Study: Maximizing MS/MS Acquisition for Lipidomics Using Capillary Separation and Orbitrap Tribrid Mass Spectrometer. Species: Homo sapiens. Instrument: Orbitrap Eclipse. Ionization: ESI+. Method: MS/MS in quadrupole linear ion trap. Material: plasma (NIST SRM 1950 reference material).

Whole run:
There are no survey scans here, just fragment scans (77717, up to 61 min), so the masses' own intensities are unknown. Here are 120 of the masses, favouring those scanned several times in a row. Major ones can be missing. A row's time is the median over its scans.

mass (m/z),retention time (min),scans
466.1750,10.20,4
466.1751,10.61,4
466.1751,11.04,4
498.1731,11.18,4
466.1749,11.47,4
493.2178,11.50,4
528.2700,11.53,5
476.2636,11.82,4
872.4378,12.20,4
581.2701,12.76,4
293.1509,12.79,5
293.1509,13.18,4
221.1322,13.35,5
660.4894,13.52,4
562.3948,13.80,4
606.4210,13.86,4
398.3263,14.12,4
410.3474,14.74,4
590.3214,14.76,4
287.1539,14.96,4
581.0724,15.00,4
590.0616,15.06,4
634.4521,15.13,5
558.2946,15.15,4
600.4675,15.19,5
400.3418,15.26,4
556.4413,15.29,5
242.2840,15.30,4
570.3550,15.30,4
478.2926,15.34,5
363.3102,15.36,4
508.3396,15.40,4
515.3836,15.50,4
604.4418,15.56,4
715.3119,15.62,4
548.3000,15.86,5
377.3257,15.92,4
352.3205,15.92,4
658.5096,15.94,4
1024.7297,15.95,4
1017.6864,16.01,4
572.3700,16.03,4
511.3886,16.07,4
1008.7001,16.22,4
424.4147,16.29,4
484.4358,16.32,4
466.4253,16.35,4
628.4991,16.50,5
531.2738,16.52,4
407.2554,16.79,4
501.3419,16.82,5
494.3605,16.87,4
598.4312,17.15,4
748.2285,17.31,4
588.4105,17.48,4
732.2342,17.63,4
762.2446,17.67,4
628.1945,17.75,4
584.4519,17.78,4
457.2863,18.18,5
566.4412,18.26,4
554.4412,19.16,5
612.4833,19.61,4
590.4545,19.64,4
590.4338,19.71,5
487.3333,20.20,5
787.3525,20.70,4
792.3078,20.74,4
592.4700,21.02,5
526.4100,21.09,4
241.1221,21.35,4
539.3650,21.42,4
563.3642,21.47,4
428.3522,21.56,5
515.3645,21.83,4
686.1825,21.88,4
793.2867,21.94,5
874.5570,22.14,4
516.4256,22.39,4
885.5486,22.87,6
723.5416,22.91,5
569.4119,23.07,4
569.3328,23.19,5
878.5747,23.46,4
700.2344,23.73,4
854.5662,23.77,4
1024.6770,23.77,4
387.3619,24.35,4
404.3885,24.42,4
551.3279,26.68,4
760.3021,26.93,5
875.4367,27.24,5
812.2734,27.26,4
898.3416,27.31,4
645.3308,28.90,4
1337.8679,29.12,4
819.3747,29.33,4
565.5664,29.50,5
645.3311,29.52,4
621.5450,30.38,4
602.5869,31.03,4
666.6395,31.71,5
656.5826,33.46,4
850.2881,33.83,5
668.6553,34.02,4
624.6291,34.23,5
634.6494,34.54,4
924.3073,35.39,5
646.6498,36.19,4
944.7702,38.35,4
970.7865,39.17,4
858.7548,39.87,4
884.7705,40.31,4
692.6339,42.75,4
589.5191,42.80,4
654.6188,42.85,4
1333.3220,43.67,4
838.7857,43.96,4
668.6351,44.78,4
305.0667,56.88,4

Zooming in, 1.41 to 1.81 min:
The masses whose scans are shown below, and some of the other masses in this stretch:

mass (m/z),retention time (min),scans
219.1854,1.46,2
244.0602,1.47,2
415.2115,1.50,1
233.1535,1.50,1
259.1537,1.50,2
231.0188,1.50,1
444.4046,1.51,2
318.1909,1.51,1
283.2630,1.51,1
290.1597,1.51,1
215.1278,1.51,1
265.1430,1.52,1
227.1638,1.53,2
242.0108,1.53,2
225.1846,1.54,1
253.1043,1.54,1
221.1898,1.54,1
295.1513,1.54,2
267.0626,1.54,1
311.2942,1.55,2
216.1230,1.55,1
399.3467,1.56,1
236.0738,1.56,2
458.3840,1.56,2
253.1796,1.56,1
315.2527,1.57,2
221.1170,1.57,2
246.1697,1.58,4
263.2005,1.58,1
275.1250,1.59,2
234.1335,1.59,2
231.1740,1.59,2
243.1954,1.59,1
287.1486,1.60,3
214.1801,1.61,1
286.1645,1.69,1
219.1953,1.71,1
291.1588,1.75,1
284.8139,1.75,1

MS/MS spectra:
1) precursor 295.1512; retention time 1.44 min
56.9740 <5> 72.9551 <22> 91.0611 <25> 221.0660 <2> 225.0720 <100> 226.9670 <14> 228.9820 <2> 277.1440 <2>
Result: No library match. No formula scored well.

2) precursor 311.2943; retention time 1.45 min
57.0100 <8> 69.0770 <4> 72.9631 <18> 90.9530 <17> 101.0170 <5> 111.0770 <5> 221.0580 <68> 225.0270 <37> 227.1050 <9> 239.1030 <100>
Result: Tentative composition C20H39O2+. Much of the strong signal is not assigned to this ion.

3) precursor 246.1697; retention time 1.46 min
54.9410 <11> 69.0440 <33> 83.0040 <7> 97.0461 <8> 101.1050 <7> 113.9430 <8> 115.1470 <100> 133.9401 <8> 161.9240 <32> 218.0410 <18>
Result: Tentative composition C12H24NO4+.

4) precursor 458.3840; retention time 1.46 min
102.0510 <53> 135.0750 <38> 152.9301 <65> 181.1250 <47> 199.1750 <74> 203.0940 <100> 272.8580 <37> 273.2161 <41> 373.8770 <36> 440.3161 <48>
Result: Tentative composition C26H52NO5+. Much of the strong signal is not assigned to this ion.

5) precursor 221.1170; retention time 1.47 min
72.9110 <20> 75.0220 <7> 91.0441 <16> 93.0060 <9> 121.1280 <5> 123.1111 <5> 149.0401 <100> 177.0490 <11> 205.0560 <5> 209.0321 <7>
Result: Tentative composition C13H17O3+. A better scan would help confirm this. Much of the strong signal is not assigned to this ion.

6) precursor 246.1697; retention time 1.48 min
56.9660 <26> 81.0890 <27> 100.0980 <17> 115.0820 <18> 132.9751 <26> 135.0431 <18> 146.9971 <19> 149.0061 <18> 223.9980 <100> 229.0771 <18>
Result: Tentative composition C12H24NO4+. Much of the strong signal is not assigned to this ion.

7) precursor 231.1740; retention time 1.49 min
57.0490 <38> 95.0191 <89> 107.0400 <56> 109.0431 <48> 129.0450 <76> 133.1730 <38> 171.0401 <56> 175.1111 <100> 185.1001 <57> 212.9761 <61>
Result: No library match. No formula scored well. Losses from the precursor: C4H8 to 175.1111.

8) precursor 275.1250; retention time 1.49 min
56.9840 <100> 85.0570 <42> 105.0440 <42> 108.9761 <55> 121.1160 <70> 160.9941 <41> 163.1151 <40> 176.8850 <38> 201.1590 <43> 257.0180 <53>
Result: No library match. No formula scored well.

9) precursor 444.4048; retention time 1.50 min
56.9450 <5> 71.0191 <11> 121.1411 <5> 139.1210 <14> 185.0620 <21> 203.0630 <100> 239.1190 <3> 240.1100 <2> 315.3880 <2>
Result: The ion is C26H54NO4+. A better scan would help confirm this. Much of the strong signal is not assigned to this ion.

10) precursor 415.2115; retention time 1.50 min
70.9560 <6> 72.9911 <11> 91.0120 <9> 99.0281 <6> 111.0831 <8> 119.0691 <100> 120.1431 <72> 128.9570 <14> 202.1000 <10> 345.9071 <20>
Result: Peaks explained: 119.0691 C5H11O3+, 72.9911 C2HO3+. Tentative composition C24H31O6+.

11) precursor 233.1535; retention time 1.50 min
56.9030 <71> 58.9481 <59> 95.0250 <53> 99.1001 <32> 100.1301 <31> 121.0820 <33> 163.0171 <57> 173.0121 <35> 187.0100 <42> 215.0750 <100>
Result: Tentative composition C15H21O2+. Much of the strong signal is not assigned to this ion.

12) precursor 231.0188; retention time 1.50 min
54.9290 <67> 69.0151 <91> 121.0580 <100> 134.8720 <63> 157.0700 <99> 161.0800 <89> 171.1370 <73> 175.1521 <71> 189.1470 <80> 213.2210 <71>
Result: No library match. No formula scored well.

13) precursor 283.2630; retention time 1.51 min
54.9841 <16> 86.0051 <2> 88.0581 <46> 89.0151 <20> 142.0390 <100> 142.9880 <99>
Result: Tentative composition C18H35O2+. Much of the strong signal is not assigned to this ion.

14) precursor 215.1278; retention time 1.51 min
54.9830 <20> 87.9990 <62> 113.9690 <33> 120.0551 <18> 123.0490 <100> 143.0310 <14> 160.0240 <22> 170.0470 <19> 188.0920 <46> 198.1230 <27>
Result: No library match. No formula scored well.

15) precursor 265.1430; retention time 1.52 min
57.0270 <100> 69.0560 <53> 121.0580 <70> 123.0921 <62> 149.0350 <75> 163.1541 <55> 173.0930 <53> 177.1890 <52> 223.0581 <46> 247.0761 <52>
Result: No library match. No formula scored well.

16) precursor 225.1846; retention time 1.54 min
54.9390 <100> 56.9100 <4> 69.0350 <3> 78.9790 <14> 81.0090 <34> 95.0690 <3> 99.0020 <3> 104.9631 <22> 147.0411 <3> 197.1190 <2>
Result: The ion is C14H25O2+. A better scan would help confirm this. Much of the strong signal is not assigned to this ion.

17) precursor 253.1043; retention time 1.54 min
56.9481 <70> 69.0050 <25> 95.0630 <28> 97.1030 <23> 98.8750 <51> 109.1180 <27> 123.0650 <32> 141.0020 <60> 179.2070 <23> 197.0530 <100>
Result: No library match. No formula scored well.

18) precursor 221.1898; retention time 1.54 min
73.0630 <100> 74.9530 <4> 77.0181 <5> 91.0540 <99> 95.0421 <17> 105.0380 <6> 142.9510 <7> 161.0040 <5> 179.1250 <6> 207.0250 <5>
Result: Tentative composition C15H25O+.

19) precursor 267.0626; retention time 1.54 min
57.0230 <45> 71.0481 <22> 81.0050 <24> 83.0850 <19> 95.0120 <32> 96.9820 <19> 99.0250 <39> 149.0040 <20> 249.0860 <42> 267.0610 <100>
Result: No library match. No formula scored well.

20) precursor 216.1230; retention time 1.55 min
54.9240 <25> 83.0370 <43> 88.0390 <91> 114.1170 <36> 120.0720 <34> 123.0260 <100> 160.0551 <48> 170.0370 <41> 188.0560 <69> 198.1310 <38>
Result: C10H18NO4+; most likely C10H17NO4 as [M+H]+. No structure assigned. Much of the strong signal is not assigned to this ion.

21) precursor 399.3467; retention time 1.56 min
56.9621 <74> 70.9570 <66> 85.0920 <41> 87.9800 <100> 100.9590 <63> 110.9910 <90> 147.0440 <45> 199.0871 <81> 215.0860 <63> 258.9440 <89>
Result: Tentative composition C24H47O4+. Much of the strong signal is not assigned to this ion.

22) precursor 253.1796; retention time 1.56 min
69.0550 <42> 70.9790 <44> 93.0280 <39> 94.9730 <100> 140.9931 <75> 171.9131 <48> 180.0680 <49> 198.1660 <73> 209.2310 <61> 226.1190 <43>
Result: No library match. No formula scored well.

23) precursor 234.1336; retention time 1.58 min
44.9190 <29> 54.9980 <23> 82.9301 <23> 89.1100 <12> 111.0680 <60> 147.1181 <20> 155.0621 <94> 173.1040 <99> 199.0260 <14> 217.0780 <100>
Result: Tentative composition C10H20NO5+. Another ion of the same compound would help confirm this. Much of the strong signal is not assigned to this ion.

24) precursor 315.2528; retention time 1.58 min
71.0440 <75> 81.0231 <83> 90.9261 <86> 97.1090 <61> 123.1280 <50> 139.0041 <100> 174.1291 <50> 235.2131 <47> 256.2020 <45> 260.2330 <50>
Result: Tentative composition C18H35O4+. Much of the strong signal is not assigned to this ion.

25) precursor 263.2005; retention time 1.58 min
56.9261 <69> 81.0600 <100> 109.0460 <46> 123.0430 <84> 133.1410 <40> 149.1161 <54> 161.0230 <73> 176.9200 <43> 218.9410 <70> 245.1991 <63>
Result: Tentative composition C17H27O2+. Much of the strong signal is not assigned to this ion.

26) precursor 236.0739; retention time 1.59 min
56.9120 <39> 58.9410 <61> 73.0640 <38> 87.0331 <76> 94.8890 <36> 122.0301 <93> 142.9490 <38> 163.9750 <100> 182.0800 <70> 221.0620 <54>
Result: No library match. No formula scored well.

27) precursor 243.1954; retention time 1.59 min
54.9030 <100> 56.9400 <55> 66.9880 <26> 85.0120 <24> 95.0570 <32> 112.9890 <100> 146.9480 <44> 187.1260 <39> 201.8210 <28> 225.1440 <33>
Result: Tentative composition C14H27O3+. Another ion of the same compound would help confirm this. Much of the strong signal is not assigned to this ion.

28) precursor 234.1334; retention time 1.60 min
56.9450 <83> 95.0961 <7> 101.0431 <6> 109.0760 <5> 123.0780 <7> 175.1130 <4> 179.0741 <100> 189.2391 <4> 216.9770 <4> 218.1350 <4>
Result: Tentative composition C10H20NO5+. Another ion of the same compound would help confirm this. Much of the strong signal is not assigned to this ion.

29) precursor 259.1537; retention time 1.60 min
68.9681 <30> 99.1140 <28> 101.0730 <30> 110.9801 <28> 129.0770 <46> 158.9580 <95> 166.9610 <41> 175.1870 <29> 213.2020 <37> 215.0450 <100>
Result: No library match. No formula scored well.

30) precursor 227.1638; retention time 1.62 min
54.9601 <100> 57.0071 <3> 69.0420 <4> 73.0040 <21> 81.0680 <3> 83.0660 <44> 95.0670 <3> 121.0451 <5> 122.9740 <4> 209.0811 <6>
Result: The ion is C13H23O3+. A better scan would help confirm this. Much of the strong signal is not assigned to this ion.

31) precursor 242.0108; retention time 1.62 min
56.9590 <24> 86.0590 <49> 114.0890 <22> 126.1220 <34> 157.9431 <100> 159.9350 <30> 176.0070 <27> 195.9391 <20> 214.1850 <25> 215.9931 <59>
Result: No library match. No formula scored well.

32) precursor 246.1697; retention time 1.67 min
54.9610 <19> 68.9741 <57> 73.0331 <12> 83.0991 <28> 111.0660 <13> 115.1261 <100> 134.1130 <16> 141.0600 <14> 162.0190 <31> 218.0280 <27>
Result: Tentative composition C12H24NO4+. A better scan would help confirm this. Much of the strong signal is not assigned to this ion.

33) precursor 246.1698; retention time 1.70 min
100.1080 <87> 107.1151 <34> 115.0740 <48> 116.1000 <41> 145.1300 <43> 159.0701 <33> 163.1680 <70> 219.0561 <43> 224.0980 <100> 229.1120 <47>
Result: Tentative composition C12H24NO4+. Much of the strong signal is not assigned to this ion.

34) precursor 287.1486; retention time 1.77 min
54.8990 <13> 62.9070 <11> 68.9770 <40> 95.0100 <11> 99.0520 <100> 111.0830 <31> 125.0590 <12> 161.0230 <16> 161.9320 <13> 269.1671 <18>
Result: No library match. No formula scored well.

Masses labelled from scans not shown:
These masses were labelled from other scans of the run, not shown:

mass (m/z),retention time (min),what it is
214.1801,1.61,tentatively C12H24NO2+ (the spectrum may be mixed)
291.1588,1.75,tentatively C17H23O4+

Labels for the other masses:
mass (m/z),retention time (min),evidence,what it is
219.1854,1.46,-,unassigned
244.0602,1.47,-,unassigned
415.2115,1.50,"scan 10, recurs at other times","tentatively C24H31O6+ (perhaps background, or a peak's tail)"
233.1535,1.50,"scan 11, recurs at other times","tentatively C15H21O2+ (the spectrum may be mixed) (perhaps background, or a peak's tail)"
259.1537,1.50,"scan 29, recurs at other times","unassigned (perhaps background, or a peak's tail)"
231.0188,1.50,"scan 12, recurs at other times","unassigned (perhaps background, or a peak's tail)"
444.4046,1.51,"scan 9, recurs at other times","probably C26H54NO4+ (the spectrum may be mixed) (perhaps background, or a peak's tail)"
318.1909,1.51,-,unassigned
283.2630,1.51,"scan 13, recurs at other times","tentatively C18H35O2+ (the spectrum may be mixed) (perhaps background, or a peak's tail)"
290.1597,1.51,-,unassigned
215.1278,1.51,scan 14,unassigned
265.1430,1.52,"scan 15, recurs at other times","unassigned (perhaps background, or a peak's tail)"
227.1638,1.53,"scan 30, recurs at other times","probably C13H23O3+ (the spectrum may be mixed) (perhaps background, or a peak's tail)"
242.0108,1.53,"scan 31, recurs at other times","unassigned (perhaps background, or a peak's tail)"
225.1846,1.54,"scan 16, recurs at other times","probably C14H25O2+ (the spectrum may be mixed) (perhaps background, or a peak's tail)"
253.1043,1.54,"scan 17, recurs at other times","unassigned (perhaps background, or a peak's tail)"
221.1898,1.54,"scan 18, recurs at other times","tentatively C15H25O+ (perhaps background, or a peak's tail)"
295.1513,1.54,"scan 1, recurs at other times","unassigned (perhaps background, or a peak's tail)"
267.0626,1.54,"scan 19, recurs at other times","unassigned (perhaps background, or a peak's tail)"
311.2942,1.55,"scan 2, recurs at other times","tentatively C20H39O2+ (the spectrum may be mixed) (perhaps background, or a peak's tail)"
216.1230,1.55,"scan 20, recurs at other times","probably C10H17NO4 [M+H]+ (the spectrum may be mixed) (perhaps background, or a peak's tail)"
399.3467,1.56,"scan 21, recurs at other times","tentatively C24H47O4+ (the spectrum may be mixed) (perhaps background, or a peak's tail)"
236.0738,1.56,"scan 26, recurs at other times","unassigned (perhaps background, or a peak's tail)"
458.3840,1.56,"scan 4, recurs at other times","tentatively C26H52NO5+ (the spectrum may be mixed) (perhaps background, or a peak's tail)"
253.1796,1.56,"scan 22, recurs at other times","unassigned (perhaps background, or a peak's tail)"
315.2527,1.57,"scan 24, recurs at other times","tentatively C18H35O4+ (the spectrum may be mixed) (perhaps background, or a peak's tail)"
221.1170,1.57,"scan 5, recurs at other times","tentatively C13H17O3+ (the spectrum may be mixed) (perhaps background, or a peak's tail)"
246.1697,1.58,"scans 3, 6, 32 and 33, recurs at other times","tentatively C12H24NO4+ (perhaps background, or a peak's tail)"
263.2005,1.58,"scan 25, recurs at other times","tentatively C17H27O2+ (the spectrum may be mixed) (perhaps background, or a peak's tail)"
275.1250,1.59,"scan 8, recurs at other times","unassigned (perhaps background, or a peak's tail)"
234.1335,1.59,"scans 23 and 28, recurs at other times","tentatively C10H20NO5+ (the spectrum may be mixed) (perhaps background, or a peak's tail)"
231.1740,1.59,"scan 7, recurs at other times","unassigned (perhaps background, or a peak's tail)"
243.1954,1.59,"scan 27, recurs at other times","tentatively C14H27O3+ (the spectrum may be mixed) (perhaps background, or a peak's tail)"
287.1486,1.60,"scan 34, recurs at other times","unassigned (perhaps background, or a peak's tail)"
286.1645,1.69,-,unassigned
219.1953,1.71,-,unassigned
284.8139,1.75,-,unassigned